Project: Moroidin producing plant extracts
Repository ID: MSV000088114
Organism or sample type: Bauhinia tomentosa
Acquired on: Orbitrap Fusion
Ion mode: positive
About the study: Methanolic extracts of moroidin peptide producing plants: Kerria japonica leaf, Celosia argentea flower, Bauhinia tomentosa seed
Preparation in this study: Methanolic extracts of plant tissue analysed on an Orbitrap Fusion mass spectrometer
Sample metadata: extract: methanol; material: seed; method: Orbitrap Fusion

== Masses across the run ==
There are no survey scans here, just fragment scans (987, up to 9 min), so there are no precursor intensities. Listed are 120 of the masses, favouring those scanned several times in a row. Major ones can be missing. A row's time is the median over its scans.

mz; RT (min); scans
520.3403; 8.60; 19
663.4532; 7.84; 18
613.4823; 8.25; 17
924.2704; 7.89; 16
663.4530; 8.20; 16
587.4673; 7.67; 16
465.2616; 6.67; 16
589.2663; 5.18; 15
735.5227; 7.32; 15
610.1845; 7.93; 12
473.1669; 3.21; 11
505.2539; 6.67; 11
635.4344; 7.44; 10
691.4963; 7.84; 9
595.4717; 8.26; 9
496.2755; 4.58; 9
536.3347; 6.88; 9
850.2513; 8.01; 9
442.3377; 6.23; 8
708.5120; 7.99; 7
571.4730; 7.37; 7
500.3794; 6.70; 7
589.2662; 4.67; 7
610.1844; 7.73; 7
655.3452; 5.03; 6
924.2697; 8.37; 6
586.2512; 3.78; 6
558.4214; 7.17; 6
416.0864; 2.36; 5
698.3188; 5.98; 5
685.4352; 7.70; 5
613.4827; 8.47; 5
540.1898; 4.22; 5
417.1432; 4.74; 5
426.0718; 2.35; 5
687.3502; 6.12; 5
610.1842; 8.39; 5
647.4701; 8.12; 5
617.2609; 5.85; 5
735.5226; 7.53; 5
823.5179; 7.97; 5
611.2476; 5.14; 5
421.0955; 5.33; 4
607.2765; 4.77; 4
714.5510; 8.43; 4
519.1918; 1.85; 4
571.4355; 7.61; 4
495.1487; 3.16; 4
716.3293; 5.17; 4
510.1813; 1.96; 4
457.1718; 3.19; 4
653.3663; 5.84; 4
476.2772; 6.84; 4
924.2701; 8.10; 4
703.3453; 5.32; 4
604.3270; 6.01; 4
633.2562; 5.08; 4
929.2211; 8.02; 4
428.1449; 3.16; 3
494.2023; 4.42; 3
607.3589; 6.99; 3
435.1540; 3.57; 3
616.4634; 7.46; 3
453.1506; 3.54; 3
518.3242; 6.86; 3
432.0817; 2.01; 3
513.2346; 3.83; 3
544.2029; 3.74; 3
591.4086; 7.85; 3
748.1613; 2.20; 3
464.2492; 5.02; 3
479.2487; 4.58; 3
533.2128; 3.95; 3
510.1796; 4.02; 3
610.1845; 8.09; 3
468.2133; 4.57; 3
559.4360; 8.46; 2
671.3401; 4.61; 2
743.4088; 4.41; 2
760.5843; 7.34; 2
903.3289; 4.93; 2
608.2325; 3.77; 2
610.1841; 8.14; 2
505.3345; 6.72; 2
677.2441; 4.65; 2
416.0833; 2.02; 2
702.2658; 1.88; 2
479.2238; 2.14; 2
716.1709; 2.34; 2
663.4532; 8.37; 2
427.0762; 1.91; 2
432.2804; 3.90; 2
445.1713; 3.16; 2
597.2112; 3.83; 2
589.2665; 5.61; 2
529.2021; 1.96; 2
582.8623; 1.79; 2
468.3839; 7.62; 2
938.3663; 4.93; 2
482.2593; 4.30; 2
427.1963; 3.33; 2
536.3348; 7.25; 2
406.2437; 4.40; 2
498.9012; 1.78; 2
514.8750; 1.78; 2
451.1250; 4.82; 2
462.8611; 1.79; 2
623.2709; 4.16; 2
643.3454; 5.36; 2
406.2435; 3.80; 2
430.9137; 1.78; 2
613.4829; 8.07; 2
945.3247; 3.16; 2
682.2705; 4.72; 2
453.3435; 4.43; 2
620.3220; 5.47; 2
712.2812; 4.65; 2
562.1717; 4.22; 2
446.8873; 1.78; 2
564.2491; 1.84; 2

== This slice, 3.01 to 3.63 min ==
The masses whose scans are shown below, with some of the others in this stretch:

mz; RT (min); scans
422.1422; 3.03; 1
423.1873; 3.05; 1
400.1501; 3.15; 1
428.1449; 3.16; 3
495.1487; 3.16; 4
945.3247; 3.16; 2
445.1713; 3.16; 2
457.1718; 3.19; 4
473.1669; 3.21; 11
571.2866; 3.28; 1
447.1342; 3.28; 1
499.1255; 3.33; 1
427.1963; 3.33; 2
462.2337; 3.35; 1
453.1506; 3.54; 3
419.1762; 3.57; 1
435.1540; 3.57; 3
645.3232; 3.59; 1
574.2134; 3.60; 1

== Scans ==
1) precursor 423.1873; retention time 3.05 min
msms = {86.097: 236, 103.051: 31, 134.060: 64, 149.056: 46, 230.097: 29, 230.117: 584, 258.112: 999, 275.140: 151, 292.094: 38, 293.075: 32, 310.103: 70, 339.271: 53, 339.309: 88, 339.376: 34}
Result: Low-mass fragments fit 86.097 C5H12N+. Often a marker: 86.097 (leucine or isoleucine immonium); isomers are possible. Candidate ion formulas, none certain: C19H27N4O7+, score 0.32. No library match.

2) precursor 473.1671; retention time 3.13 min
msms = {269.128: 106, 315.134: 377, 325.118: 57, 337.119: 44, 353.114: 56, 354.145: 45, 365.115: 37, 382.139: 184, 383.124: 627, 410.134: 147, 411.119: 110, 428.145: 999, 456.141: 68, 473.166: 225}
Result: C22H25N4O8+; most likely C22H24N4O8 as [M+H]+. No structure assigned. Estimated probability 0.99. Likely class: Carboxylic acids and derivatives.
Structure candidates for C22H24N4O8 [M+H]+, most likely first: NC(=O)C(O)C1NC(=O)C(N)Cc2ccc(O)c(c2)Oc2cccc(c2)CC(C(=O)O)NC1=O, p=0.30 | NC(=O)C(O)C1N=C(O)C(N)Cc2ccc(O)c(c2)Oc2ccc(cc2)CC(C(=O)O)N=C1O, p=0.12 | none of these, p=0.58
Peaks: m/z 269.128 C16H17N2O2+ | m/z 315.134 C17H19N2O4+ | m/z 325.118 C18H17N2O4+ | m/z 337.119 C19H17N2O4+ | m/z 353.114 C19H17N2O5+ | m/z 354.145 C19H20N3O4+ | m/z 382.139 C20H20N3O5+ (C2H5NO3 lost) | m/z 383.124 C20H19N2O6+ (C2H6N2O2 lost) | m/z 410.134 C21H20N3O6+ (CH5NO2 lost) | m/z 411.119 C21H19N2O7+ (CH6N2O lost) | m/z 428.145 C21H22N3O7+ (CH3NO lost) | m/z 456.141 C22H22N3O8+ (NH3 lost) | m/z 473.166 precursor

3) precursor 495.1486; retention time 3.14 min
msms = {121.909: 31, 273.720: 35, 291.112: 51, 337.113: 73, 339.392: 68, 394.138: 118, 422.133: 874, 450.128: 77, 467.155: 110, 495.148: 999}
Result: Appears at about the same time as scan 2, and the two masses fit one molecule, C22H24N4O8, as [M+H]+ there and [M+Na]+ here. So this ion is probably C22H24N4NaO8+.
Structure candidates for C22H24N4O8 [M+Na]+, most likely first: NC(=O)C(O)C1NC(=O)C(N)Cc2ccc(O)c(c2)Oc2cccc(c2)CC(C(=O)O)NC1=O, p=0.30 | NC(=O)C(O)C1N=C(O)C(N)Cc2ccc(O)c(c2)Oc2ccc(cc2)CC(C(=O)O)N=C1O, p=0.04 | none of these, p=0.66
Peaks: m/z 291.112 C16H16N2NaO2+ | m/z 394.138 C19H21N3NaO5+ | m/z 422.133 C20H21N3NaO6+ (C2H3NO2 lost) | m/z 450.128 C21H21N3NaO7+ (CH3NO lost) | m/z 467.155 C21H24N4NaO7+ (CO lost) | m/z 495.148 precursor

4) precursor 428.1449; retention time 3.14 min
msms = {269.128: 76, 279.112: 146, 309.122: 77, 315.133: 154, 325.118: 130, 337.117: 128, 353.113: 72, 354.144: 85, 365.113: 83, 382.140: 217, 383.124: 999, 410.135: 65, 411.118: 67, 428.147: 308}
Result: C21H22N3O7+; most likely C21H21N3O7 as [M+H]+. No structure assigned. Estimated probability 0.86. Likely class: Carboxylic acids and derivatives.
Structure candidates for C21H21N3O7 [M+H]+, most likely first: NC1Cc2ccc(O)c(c2)Oc2ccc(cc2)CC(C(=O)O)NC(=O)C(C=O)NC1=O (in silico), p=0.09 | NC1Cc2ccc(O)c(c2)Oc2cccc(c2)CC(C(=O)O)NC(=O)C(C=O)NC1=O (in silico), p=0.03 | none of these, p=0.88
Peaks: m/z 269.128 C16H17N2O2+ | m/z 279.112 C17H15N2O2+ | m/z 325.118 C18H17N2O4+ | m/z 353.113 C19H17N2O5+ (C2H5NO2 lost) | m/z 354.144 C19H20N3O4+ (C2H2O3 lost) | m/z 365.113 C20H17N2O5+ (CH5NO2 lost) | m/z 382.140 C20H20N3O5+ (CH2O2 lost) | m/z 383.124 C20H19N2O6+ (CH3NO lost) | m/z 410.135 C21H20N3O6+ (H2O lost) | m/z 411.118 C21H19N2O7+ (NH3 lost) | m/z 428.147 precursor

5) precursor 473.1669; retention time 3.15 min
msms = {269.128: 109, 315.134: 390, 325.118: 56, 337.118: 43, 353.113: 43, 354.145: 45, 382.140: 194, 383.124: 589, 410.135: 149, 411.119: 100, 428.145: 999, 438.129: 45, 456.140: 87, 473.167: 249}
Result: C22H25N4O8+; most likely C22H24N4O8 as [M+H]+. No structure assigned. Estimated probability 0.99. Likely class: Carboxylic acids and derivatives.
Structure candidates for C22H24N4O8 [M+H]+, most likely first: NC(=O)C(O)C1NC(=O)C(N)Cc2ccc(O)c(c2)Oc2cccc(c2)CC(C(=O)O)NC1=O, p=0.30 | NC(=O)C(O)C1N=C(O)C(N)Cc2ccc(O)c(c2)Oc2ccc(cc2)CC(C(=O)O)N=C1O, p=0.12 | none of these, p=0.58
Peaks: m/z 269.128 C16H17N2O2+ | m/z 315.134 C17H19N2O4+ | m/z 325.118 C18H17N2O4+ | m/z 337.118 C19H17N2O4+ | m/z 353.113 C19H17N2O5+ | m/z 354.145 C19H20N3O4+ | m/z 382.140 C20H20N3O5+ (C2H5NO3 lost) | m/z 383.124 C20H19N2O6+ (C2H6N2O2 lost) | m/z 410.135 C21H20N3O6+ (CH5NO2 lost) | m/z 411.119 C21H19N2O7+ (CH6N2O lost) | m/z 428.145 C21H22N3O7+ (CH3NO lost) | m/z 438.129 C22H20N3O7+ (H2O + NH3 lost) | m/z 456.140 C22H22N3O8+ (NH3 lost) | m/z 473.167 precursor

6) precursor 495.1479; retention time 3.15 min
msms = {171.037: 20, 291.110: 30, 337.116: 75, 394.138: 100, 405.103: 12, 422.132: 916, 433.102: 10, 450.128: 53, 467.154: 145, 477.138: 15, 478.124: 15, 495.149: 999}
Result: Comes out with scan 2, and together they fit one molecule, C22H24N4O8, as [M+H]+ there and [M+Na]+ here. So this ion is probably C22H24N4NaO8+.
Structure candidates for C22H24N4O8 [M+Na]+, most likely first: NC(=O)C(O)C1NC(=O)C(N)Cc2ccc(O)c(c2)Oc2cccc(c2)CC(C(=O)O)NC1=O, p=0.30 | NC(=O)C(O)C1N=C(O)C(N)Cc2ccc(O)c(c2)Oc2ccc(cc2)CC(C(=O)O)N=C1O, p=0.04 | none of these, p=0.66
Peaks: m/z 337.116 C17H18N2NaO4+ | m/z 394.138 C19H21N3NaO5+ | m/z 422.132 C20H21N3NaO6+ (C2H3NO2 lost) | m/z 450.128 C21H21N3NaO7+ (CH3NO lost) | m/z 467.154 C21H24N4NaO7+ (CO lost) | m/z 495.149 precursor

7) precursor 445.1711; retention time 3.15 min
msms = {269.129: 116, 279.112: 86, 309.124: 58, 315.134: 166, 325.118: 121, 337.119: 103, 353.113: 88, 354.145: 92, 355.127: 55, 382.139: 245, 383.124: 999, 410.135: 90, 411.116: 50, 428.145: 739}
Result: Elutes with scan 4, and together they fit one molecule, C21H21N3O7, as [M+H]+ there and [M+NH4]+ here. The ion is then C21H25N4O7+.
Peaks: m/z 269.129 C16H17N2O2+ | m/z 279.112 C17H15N2O2+ | m/z 309.124 C18H17N2O3+ | m/z 315.134 C17H19N2O4+ | m/z 325.118 C18H17N2O4+ | m/z 337.119 C19H17N2O4+ | m/z 353.113 C19H17N2O5+ (C2H8N2O2 lost) | m/z 354.145 C19H20N3O4+ (C2H5NO3 lost) | m/z 382.139 C20H20N3O5+ (CH5NO2 lost) | m/z 383.124 C20H19N2O6+ (CH6N2O lost) | m/z 410.135 C21H20N3O6+ (H2O + NH3 lost) | m/z 428.145 C21H22N3O7+ (NH3 lost)

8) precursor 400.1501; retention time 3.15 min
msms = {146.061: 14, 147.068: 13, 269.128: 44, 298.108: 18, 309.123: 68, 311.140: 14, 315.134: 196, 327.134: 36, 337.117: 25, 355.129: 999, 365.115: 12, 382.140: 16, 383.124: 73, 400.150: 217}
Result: C20H22N3O6+; most likely C20H21N3O6 as [M+H]+. No structure assigned. Estimated probability 0.95. Likely class: Carboxylic acids and derivatives.
Structure candidates for C20H21N3O6 [M+H]+, most likely first: NC1Cc2ccc(O)c(c2)Oc2ccc(cc2)CC(C(=O)O)NC(=O)CNC1=O (in silico), p=0.12 | none of these, p=0.88
Peaks: m/z 269.128 C16H17N2O2+ | m/z 309.123 C18H17N2O3+ (C2H5NO3 lost) | m/z 315.134 C17H19N2O4+ (C3H3NO2 lost) | m/z 355.129 C19H19N2O5+ (CH3NO lost) | m/z 383.124 C20H19N2O6+ (NH3 lost) | m/z 400.150 precursor

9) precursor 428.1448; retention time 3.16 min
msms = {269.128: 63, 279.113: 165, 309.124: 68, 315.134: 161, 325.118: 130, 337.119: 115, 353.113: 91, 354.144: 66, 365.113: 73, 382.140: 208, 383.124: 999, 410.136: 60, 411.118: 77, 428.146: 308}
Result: C21H22N3O7+; most likely C21H21N3O7 as [M+H]+. No structure assigned. Estimated probability 0.86. Likely class: Carboxylic acids and derivatives.
Structure candidates for C21H21N3O7 [M+H]+, most likely first: NC1Cc2ccc(O)c(c2)Oc2ccc(cc2)CC(C(=O)O)NC(=O)C(C=O)NC1=O (in silico), p=0.09 | NC1Cc2ccc(O)c(c2)Oc2cccc(c2)CC(C(=O)O)NC(=O)C(C=O)NC1=O (in silico), p=0.03 | none of these, p=0.88
Peaks: m/z 279.113 C17H15N2O2+ | m/z 309.124 C18H17N2O3+ | m/z 315.134 C17H19N2O4+ | m/z 325.118 C18H17N2O4+ | m/z 337.119 C19H17N2O4+ (C2H5NO3 lost) | m/z 353.113 C19H17N2O5+ (C2H5NO2 lost) | m/z 354.144 C19H20N3O4+ (C2H2O3 lost) | m/z 365.113 C20H17N2O5+ (CH5NO2 lost) | m/z 382.140 C20H20N3O5+ (CH2O2 lost) | m/z 383.124 C20H19N2O6+ (CH3NO lost) | m/z 410.136 C21H20N3O6+ (H2O lost) | m/z 411.118 C21H19N2O7+ (NH3 lost) | m/z 428.146 precursor

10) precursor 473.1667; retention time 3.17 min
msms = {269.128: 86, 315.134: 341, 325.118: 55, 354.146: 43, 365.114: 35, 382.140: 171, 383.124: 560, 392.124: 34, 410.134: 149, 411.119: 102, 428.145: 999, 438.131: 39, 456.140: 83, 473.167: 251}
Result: C22H25N4O8+; most likely C22H24N4O8 as [M+H]+. No structure assigned. Estimated probability 0.99. Likely class: Carboxylic acids and derivatives.
Structure candidates for C22H24N4O8 [M+H]+, most likely first: NC(=O)C(O)C1NC(=O)C(N)Cc2ccc(O)c(c2)Oc2cccc(c2)CC(C(=O)O)NC1=O, p=0.30 | NC(=O)C(O)C1N=C(O)C(N)Cc2ccc(O)c(c2)Oc2ccc(cc2)CC(C(=O)O)N=C1O, p=0.12 | none of these, p=0.58
Peaks: m/z 269.128 C16H17N2O2+ | m/z 315.134 C17H19N2O4+ | m/z 325.118 C18H17N2O4+ | m/z 382.140 C20H20N3O5+ (C2H5NO3 lost) | m/z 383.124 C20H19N2O6+ (C2H6N2O2 lost) | m/z 410.134 C21H20N3O6+ (CH5NO2 lost) | m/z 411.119 C21H19N2O7+ (CH6N2O lost) | m/z 428.145 C21H22N3O7+ (CH3NO lost) | m/z 456.140 C22H22N3O8+ (NH3 lost) | m/z 473.167 precursor

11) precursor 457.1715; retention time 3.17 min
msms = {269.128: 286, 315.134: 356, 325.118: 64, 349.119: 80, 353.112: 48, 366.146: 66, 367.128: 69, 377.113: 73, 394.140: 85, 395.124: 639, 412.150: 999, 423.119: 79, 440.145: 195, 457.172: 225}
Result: [M+H]+ of C22H24N4O7; a weak lead is NC(=O)CC1NC(=O)C(N)Cc2ccc(O)c(c2)Oc2ccc(cc2)CC(C(=O)O)NC1=O or something close to it. Estimated probability 0.52. Likely class: Carboxylic acids and derivatives.
Structure candidates for C22H24N4O7 [M+H]+, most likely first: NC(=O)CC1NC(=O)C(N)Cc2ccc(O)c(c2)Oc2ccc(cc2)CC(C(=O)O)NC1=O, p=0.31 | NC(=O)CC1NC(=O)C(N)Cc2ccc(O)c(c2)Oc2cccc(c2)CC(C(=O)O)NC1=O, p=0.16 | none of these, p=0.53
Peaks: m/z 269.128 C16H17N2O2+ | m/z 315.134 C17H19N2O4+ | m/z 325.118 C18H17N2O4+ | m/z 349.119 C20H17N2O4+ | m/z 353.112 C19H17N2O5+ | m/z 366.146 C20H20N3O4+ (C2H5NO3 lost) | m/z 367.128 C20H19N2O5+ (C2H6N2O2 lost) | m/z 377.113 C21H17N2O5+ | m/z 394.140 C21H20N3O5+ (CH5NO2 lost) | m/z 395.124 C21H19N2O6+ (CH6N2O lost) | m/z 412.150 C21H22N3O6+ (CH3NO lost) | m/z 440.145 C22H22N3O7+ (NH3 lost) | m/z 457.172 precursor

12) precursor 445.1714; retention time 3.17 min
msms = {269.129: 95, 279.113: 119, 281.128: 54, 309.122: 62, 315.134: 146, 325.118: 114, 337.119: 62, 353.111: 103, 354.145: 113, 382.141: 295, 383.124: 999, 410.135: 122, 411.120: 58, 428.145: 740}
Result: Comes out with scan 4, and the two masses fit one molecule, C21H21N3O7, as [M+H]+ there and [M+NH4]+ here. That would make the ion C21H25N4O7+.
Peaks: m/z 269.129 C16H17N2O2+ | m/z 279.113 C17H15N2O2+ | m/z 281.128 C17H17N2O2+ | m/z 315.134 C17H19N2O4+ | m/z 325.118 C18H17N2O4+ | m/z 337.119 C19H17N2O4+ | m/z 354.145 C19H20N3O4+ (C2H5NO3 lost) | m/z 382.141 C20H20N3O5+ (CH5NO2 lost) | m/z 383.124 C20H19N2O6+ (CH6N2O lost) | m/z 410.135 C21H20N3O6+ (H2O + NH3 lost) | m/z 428.145 C21H22N3O7+ (NH3 lost)

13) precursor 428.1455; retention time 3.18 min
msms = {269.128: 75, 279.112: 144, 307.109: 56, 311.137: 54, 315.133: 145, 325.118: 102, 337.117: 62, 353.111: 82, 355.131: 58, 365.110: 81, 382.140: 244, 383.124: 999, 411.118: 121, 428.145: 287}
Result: C21H22N3O7+; most likely C21H21N3O7 as [M+H]+. No structure assigned. Estimated probability 0.86. Likely class: Carboxylic acids and derivatives.
Structure candidates for C21H21N3O7 [M+H]+, most likely first: NC1Cc2ccc(O)c(c2)Oc2ccc(cc2)CC(C(=O)O)NC(=O)C(C=O)NC1=O (in silico), p=0.09 | NC1Cc2ccc(O)c(c2)Oc2cccc(c2)CC(C(=O)O)NC(=O)C(C=O)NC1=O (in silico), p=0.03 | none of these, p=0.88
Peaks: m/z 269.128 C16H17N2O2+ | m/z 279.112 C17H15N2O2+ | m/z 307.109 C18H15N2O3+ | m/z 325.118 C18H17N2O4+ | m/z 382.140 C20H20N3O5+ (CH2O2 lost) | m/z 383.124 C20H19N2O6+ (CH3NO lost) | m/z 411.118 C21H19N2O7+ (NH3 lost) | m/z 428.145 precursor

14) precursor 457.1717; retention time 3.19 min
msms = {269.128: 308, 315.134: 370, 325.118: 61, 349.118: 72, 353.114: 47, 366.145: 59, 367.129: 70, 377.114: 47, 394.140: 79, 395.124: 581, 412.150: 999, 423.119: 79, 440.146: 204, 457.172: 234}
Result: [M+H]+ of C22H24N4O7; a weak lead is NC(=O)CC1NC(=O)C(N)Cc2ccc(O)c(c2)Oc2ccc(cc2)CC(C(=O)O)NC1=O or something close to it. Estimated probability 0.52. Likely class: Carboxylic acids and derivatives.
Structure candidates for C22H24N4O7 [M+H]+, most likely first: NC(=O)CC1NC(=O)C(N)Cc2ccc(O)c(c2)Oc2ccc(cc2)CC(C(=O)O)NC1=O, p=0.34 | NC(=O)CC1NC(=O)C(N)Cc2ccc(O)c(c2)Oc2cccc(c2)CC(C(=O)O)NC1=O, p=0.27 | none of these, p=0.39
Peaks: m/z 269.128 C16H17N2O2+ | m/z 315.134 C17H19N2O4+ | m/z 325.118 C18H17N2O4+ | m/z 349.118 C20H17N2O4+ | m/z 353.114 C19H17N2O5+ | m/z 366.145 C20H20N3O4+ (C2H5NO3 lost) | m/z 367.129 C20H19N2O5+ (C2H6N2O2 lost) | m/z 377.114 C21H17N2O5+ | m/z 394.140 C21H20N3O5+ (CH5NO2 lost) | m/z 395.124 C21H19N2O6+ (CH6N2O lost) | m/z 412.150 C21H22N3O6+ (CH3NO lost) | m/z 440.146 C22H22N3O7+ (NH3 lost) | m/z 457.172 precursor

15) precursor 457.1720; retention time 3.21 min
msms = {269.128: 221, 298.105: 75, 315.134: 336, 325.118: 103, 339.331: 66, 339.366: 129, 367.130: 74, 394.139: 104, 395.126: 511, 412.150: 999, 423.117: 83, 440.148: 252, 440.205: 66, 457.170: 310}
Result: [M+H]+ of C22H24N4O7; a weak lead is NC(=O)CC1NC(=O)C(N)Cc2ccc(O)c(c2)Oc2ccc(cc2)CC(C(=O)O)NC1=O or something close to it. Estimated probability 0.52. Likely class: Carboxylic acids and derivatives.
Structure candidates for C22H24N4O7 [M+H]+, most likely first: NC(=O)CC1NC(=O)C(N)Cc2ccc(O)c(c2)Oc2ccc(cc2)CC(C(=O)O)NC1=O, p=0.34 | NC(=O)CC1NC(=O)C(N)Cc2ccc(O)c(c2)Oc2cccc(c2)CC(C(=O)O)NC1=O, p=0.27 | none of these, p=0.39
Peaks: m/z 269.128 C16H17N2O2+ | m/z 315.134 C17H19N2O4+ | m/z 325.118 C18H17N2O4+ | m/z 367.130 C20H19N2O5+ (C2H6N2O2 lost) | m/z 394.139 C21H20N3O5+ (CH5NO2 lost) | m/z 412.150 C21H22N3O6+ (CH3NO lost) | m/z 457.170 precursor

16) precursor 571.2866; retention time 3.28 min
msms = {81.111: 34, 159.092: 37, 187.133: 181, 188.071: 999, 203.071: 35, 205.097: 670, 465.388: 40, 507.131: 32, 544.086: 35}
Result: Candidate ion formulas, none certain: C27H43N2O11+, score 0.58. If C27H43N2O11+: assigned product ions: 205.097 C11H13N2O2+, 188.071 C11H10NO2+, 187.133 C10H19O3+. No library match.

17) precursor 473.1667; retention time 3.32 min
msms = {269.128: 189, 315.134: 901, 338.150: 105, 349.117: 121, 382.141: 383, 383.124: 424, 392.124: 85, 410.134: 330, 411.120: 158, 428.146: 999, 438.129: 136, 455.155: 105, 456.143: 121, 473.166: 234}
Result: C22H25N4O8+; most likely C22H24N4O8 as [M+H]+. No structure assigned. Estimated probability 0.97. Likely class: Carboxylic acids and derivatives.
Structure candidates for C22H24N4O8 [M+H]+, most likely first: NC(=O)C(O)C1NC(=O)C(N)Cc2ccc(O)c(c2)Oc2cccc(c2)CC(C(=O)O)NC1=O, p=0.30 | NC(=O)C(O)C1N=C(O)C(N)Cc2ccc(O)c(c2)Oc2ccc(cc2)CC(C(=O)O)N=C1O, p=0.12 | none of these, p=0.58
Peaks: m/z 269.128 C16H17N2O2+ | m/z 315.134 C17H19N2O4+ | m/z 338.150 C19H20N3O3+ | m/z 349.117 C20H17N2O4+ | m/z 382.141 C20H20N3O5+ (C2H5NO3 lost) | m/z 383.124 C20H19N2O6+ (C2H6N2O2 lost) | m/z 392.124 C21H18N3O5+ | m/z 411.120 C21H19N2O7+ (CH6N2O lost) | m/z 428.146 C21H22N3O7+ (CH3NO lost) | m/z 438.129 C22H20N3O7+ (H2O + NH3 lost) | m/z 473.166 precursor

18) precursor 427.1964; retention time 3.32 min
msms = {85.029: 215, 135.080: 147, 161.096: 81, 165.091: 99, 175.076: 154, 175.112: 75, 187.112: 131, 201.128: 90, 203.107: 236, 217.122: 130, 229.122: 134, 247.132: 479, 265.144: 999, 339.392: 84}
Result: C21H31O9+; most likely C21H30O9 as [M+H]+. No structure assigned. Estimated probability 0.92.
Peaks: m/z 85.029 C4H5O2+ | m/z 135.080 C9H11O+ | m/z 161.096 C11H13O+ | m/z 165.091 C10H13O2+ | m/z 175.076 C11H11O2+ | m/z 175.112 C12H15O+ | m/z 187.112 C13H15O+ | m/z 201.128 C14H17O+ | m/z 203.107 C13H15O2+ | m/z 217.122 C14H17O2+ | m/z 229.122 C15H17O2+ | m/z 247.132 C15H19O3+ | m/z 265.144 C15H21O4+

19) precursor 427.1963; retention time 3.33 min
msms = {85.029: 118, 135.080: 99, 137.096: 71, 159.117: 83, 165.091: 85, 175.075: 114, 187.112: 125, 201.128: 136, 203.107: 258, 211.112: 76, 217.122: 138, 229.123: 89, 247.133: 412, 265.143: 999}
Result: C21H31O9+; most likely C21H30O9 as [M+H]+. No structure assigned. Estimated probability 0.93.
Peaks: m/z 85.029 C4H5O2+ | m/z 135.080 C9H11O+ | m/z 137.096 C9H13O+ | m/z 159.117 C12H15+ | m/z 165.091 C10H13O2+ | m/z 175.075 C11H11O2+ | m/z 187.112 C13H15O+ | m/z 201.128 C14H17O+ | m/z 203.107 C13H15O2+ | m/z 211.112 C15H15O+ | m/z 217.122 C14H17O2+ | m/z 229.123 C15H17O2+ | m/z 247.133 C15H19O3+ | m/z 265.143 C15H21O4+

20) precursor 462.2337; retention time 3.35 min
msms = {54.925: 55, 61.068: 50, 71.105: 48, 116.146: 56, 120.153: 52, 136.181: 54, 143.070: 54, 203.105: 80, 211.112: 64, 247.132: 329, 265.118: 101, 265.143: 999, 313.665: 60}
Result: C21H36NO10+; most likely C21H32O10 as [M+NH4]+. No structure assigned. Estimated probability 0.83.
Peaks: m/z 143.070 C7H11O3+ | m/z 211.112 C15H15O+ | m/z 265.143 C15H21O4+

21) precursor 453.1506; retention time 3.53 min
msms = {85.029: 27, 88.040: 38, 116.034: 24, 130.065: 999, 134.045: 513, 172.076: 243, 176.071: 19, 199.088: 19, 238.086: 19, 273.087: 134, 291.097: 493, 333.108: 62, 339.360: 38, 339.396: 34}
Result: C20H25N2O10+; most likely C20H24N2O10 as [M+H]+. No structure assigned. Estimated probability 0.97. Likely class: Nucleoside and nucleotide analogues.
Structure candidates for C20H24N2O10 [M+H]+, most likely first: O=C(O)CC(NC(=O)Cc1cn(C2OC(CO)C(O)C(O)C2O)c2ccccc12)C(=O)O (in silico), p=0.16 | none of these, p=0.84
Peaks: m/z 130.065 C9H8N+ | m/z 134.045 C4H8NO4+ | m/z 172.076 C11H10NO+ | m/z 273.087 C14H13N2O4+ | m/z 291.097 C14H15N2O5+ | m/z 333.108 C16H17N2O6+

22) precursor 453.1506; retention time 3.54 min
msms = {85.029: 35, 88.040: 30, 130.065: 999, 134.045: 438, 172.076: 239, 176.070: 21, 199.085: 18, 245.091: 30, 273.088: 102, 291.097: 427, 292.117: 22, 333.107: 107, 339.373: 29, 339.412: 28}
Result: C20H25N2O10+; most likely C20H24N2O10 as [M+H]+. No structure assigned. Estimated probability 0.98. Likely class: Nucleoside and nucleotide analogues.
Structure candidates for C20H24N2O10 [M+H]+, most likely first: O=C(O)CC(NC(=O)Cc1cn(C2OC(CO)C(O)C(O)C2O)c2ccccc12)C(=O)O (in silico), p=0.16 | none of these, p=0.84
Peaks: m/z 130.065 C9H8N+ | m/z 134.045 C4H8NO4+ | m/z 172.076 C11H10NO+ | m/z 273.088 C14H13N2O4+ | m/z 291.097 C14H15N2O5+

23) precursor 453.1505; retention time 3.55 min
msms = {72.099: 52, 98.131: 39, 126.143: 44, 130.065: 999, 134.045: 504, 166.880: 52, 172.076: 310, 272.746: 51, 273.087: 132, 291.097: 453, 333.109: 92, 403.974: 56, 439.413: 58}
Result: C20H25N2O10+; most likely C20H24N2O10 as [M+H]+. No structure assigned. Estimated probability 0.97. Likely class: Nucleoside and nucleotide analogues.
Structure candidates for C20H24N2O10 [M+H]+, most likely first: O=C(O)CC(NC(=O)Cc1cn(C2OC(CO)C(O)C(O)C2O)c2ccccc12)C(=O)O (in silico), p=0.16 | none of these, p=0.84
Peaks: m/z 130.065 C9H8N+ | m/z 134.045 C4H8NO4+ | m/z 172.076 C11H10NO+ | m/z 273.087 C14H13N2O4+ | m/z 291.097 C14H15N2O5+ | m/z 333.109 C16H17N2O6+

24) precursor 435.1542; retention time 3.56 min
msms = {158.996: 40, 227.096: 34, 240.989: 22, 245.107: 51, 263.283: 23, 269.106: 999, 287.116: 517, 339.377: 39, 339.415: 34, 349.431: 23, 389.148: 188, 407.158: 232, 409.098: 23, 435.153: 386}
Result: Likely metal adduct ion. Estimated probability 0.74.

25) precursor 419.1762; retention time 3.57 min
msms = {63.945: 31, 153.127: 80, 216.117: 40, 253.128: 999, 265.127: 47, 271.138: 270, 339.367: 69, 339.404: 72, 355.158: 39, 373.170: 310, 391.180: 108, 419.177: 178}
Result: Neutral losses: CH2O2 to 373.170. Candidate ion formulas, none certain: C15H31O13+, score 0.77. Top candidate: [M+H]+ of C15H30O13. If C15H31O13+: peaks explained: 391.180 C14H31O12+, 373.170 C14H29O11+, 271.138 C10H23O8+, 253.128 C10H21O7+, 153.127 C10H17O+. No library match.

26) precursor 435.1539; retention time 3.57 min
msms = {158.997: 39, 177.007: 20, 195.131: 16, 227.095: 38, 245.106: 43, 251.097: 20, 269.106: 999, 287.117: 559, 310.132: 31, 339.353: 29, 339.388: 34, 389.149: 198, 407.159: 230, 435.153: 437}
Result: Likely metal adduct ion. Estimated probability 0.74.

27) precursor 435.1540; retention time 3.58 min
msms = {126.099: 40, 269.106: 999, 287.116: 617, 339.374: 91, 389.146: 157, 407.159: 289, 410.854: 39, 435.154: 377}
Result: Likely metal adduct ion. Estimated probability 0.74.

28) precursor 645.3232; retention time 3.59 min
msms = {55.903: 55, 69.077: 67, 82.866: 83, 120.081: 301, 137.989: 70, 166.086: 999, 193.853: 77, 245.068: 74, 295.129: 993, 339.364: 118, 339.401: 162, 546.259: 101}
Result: Low-mass fragments fit 166.086 C9H12NO2+, 120.081 C8H10N+. Often a marker: 120.081 (phenylalanine immonium); isomers are possible. Candidate ion formulas, none certain: C30H49N2O13+, score 0.10. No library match.

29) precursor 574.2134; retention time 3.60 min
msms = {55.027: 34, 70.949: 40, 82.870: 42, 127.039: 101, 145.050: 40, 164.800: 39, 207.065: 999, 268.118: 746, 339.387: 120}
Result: Tentative composition C25H36NO14+. Estimated probability 0.87.
Peaks: m/z 127.039 C6H7O3+ | m/z 207.065 C11H11O4+ | m/z 268.118 C13H18NO5+

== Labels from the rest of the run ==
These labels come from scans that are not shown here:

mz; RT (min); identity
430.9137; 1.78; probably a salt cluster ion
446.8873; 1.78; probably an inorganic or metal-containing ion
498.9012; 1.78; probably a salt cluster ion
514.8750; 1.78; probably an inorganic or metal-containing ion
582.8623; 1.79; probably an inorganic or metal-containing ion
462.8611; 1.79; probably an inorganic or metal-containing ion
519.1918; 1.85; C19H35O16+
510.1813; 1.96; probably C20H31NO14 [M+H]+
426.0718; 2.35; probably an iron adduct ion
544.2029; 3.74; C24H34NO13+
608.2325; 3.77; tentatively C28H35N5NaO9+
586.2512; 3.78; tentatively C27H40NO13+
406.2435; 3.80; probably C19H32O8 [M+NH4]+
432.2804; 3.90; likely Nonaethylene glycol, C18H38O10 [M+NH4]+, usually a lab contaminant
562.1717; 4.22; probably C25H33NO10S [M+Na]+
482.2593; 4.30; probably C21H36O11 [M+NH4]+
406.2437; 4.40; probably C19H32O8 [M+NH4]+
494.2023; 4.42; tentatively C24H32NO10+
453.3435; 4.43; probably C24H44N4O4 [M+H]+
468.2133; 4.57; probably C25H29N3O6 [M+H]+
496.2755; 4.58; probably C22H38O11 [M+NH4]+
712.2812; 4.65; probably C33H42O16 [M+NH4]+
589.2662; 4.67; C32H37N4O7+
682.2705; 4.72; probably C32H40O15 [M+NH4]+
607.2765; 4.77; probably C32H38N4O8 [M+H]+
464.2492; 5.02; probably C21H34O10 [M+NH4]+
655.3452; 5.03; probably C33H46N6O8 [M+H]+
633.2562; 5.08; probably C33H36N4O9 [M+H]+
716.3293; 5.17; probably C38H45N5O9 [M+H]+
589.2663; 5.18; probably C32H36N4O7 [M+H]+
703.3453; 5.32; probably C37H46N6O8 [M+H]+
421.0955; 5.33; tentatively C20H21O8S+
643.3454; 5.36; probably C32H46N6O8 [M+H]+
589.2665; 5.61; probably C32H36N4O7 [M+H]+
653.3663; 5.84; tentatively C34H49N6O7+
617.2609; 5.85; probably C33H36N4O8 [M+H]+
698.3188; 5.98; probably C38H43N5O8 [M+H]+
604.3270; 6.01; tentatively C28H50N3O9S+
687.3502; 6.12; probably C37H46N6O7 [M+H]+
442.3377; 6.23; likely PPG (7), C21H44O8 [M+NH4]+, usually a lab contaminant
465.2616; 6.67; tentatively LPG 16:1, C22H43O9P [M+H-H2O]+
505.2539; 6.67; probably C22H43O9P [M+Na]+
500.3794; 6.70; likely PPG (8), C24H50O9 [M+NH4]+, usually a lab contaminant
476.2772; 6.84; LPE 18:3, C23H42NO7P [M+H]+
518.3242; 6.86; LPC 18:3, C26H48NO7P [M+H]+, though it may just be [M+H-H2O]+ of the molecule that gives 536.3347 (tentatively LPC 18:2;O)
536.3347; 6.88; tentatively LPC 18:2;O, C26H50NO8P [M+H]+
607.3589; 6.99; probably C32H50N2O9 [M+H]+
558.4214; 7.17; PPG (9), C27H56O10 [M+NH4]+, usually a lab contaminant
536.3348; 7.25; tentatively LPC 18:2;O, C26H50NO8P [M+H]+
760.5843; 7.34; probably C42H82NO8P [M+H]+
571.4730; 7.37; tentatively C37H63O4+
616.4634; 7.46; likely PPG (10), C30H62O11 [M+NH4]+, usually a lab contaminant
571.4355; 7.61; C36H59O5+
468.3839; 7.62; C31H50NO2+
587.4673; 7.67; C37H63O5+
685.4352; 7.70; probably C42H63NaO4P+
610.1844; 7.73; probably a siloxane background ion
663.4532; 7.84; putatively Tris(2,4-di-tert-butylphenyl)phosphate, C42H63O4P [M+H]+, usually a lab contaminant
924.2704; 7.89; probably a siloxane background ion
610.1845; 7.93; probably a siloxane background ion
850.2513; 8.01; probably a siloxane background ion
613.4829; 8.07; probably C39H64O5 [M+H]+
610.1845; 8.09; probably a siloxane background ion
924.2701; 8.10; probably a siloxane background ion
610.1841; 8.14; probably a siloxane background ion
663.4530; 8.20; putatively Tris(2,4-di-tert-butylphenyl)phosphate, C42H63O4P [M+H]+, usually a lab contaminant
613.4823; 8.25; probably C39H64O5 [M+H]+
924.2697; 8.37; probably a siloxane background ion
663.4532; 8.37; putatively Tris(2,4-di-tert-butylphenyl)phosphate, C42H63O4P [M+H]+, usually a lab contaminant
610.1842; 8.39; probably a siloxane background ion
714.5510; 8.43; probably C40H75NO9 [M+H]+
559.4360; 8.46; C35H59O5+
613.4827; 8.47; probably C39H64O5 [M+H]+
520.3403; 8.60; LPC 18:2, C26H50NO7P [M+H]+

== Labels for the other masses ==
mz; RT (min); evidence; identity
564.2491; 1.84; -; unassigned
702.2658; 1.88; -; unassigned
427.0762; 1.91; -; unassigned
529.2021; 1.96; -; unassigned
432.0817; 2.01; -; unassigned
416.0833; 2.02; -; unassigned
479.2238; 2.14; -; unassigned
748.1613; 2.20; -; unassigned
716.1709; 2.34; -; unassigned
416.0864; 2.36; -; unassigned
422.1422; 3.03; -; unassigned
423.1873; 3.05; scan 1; unassigned
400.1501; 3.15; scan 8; probably C20H21N3O6 [M+H]+
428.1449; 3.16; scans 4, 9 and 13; probably C21H21N3O7 [M+H]+
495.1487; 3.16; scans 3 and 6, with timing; probably [M+Na]+ of the molecule that gives 473.1669 (C22H24N4O8)
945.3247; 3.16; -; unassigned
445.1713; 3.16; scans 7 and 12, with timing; probably [M+NH4]+ of the molecule that gives 428.1449 (C21H21N3O7)
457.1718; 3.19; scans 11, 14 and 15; tentatively NC(=O)CC1NC(=O)C(N)Cc2ccc(O)c(c2)Oc2ccc(cc2)CC(C(=O)O)NC1=O or an isomer, C22H24N4O7 [M+H]+
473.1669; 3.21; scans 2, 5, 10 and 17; probably C22H24N4O8 [M+H]+
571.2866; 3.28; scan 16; unassigned
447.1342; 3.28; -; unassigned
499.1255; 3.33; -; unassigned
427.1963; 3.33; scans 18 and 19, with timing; probably [M+H-H2O]+ of the molecule that gives 462.2337 (C21H32O10)
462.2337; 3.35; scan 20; probably C21H32O10 [M+NH4]+
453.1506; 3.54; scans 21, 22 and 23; probably C20H24N2O10 [M+H]+
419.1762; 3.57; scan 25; unassigned
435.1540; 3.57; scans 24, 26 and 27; probably a metal adduct ion
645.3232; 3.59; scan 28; unassigned
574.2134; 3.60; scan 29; tentatively C25H36NO14+
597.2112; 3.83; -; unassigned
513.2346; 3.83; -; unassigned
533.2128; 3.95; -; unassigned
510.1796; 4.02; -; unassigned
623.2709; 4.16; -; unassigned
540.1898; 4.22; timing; probably [M+H]+ of the molecule that gives 562.1717 (C25H33NO10S)
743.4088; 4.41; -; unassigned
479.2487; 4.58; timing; probably [M+H]+ of the molecule that gives 496.2755 (C22H38O11)
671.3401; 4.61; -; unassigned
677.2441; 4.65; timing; probably [M+H-H2O]+ of the molecule that gives 712.2812 (C33H42O16)
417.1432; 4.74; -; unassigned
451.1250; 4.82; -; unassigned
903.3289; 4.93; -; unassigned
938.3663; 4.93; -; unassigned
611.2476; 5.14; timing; probably [M+Na]+ of the molecule that gives 589.2663 (C32H36N4O7)
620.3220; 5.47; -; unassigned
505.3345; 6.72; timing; probably [M+Na]+ of the molecule that gives 500.3794 (likely PPG (8)), usually a lab contaminant
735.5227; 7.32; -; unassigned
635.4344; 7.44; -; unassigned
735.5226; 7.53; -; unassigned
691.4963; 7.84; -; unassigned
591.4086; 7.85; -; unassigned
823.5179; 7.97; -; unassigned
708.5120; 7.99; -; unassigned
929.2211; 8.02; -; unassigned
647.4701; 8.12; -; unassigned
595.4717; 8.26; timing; probably [M+H-H2O]+ of the molecule that gives 613.4823 (C39H64O5)

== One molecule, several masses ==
- At 3.16 min, 2 masses probably come from one molecule, C21H21N3O7: 428.1449 [M+H]+ and 445.1713 [M+NH4]+.
- At 3.21 min, 2 masses probably come from one molecule, C22H24N4O8: 473.1669 [M+H]+ and 495.1487 [M+Na]+.
- At 3.35 min, 2 masses probably come from one molecule, C21H32O10: 462.2337 [M+NH4]+ and 427.1963 [M+H-H2O]+.
- At 4.22 min, 2 masses probably come from one molecule, C25H33NO10S: 562.1717 [M+Na]+ and 540.1898 [M+H]+.
- At 4.58 min, 2 masses probably come from one molecule, C22H38O11: 496.2755 [M+NH4]+ and 479.2487 [M+H]+.
- At 4.65 min, 2 masses probably come from one molecule, C33H42O16: 712.2812 [M+NH4]+ and 677.2441 [M+H-H2O]+.
- At 5.18 min, 2 masses probably come from one molecule, C32H36N4O7: 589.2663 [M+H]+ and 611.2476 [M+Na]+.
- At 6.70 min, 2 masses probably come from one molecule, likely PPG (8) (C24H50O9), usually a lab contaminant: 500.3794 [M+NH4]+ and 505.3345 [M+Na]+.
- At 8.25 min, 2 masses probably come from one molecule, C39H64O5: 613.4823 [M+H]+ and 595.4717 [M+H-H2O]+.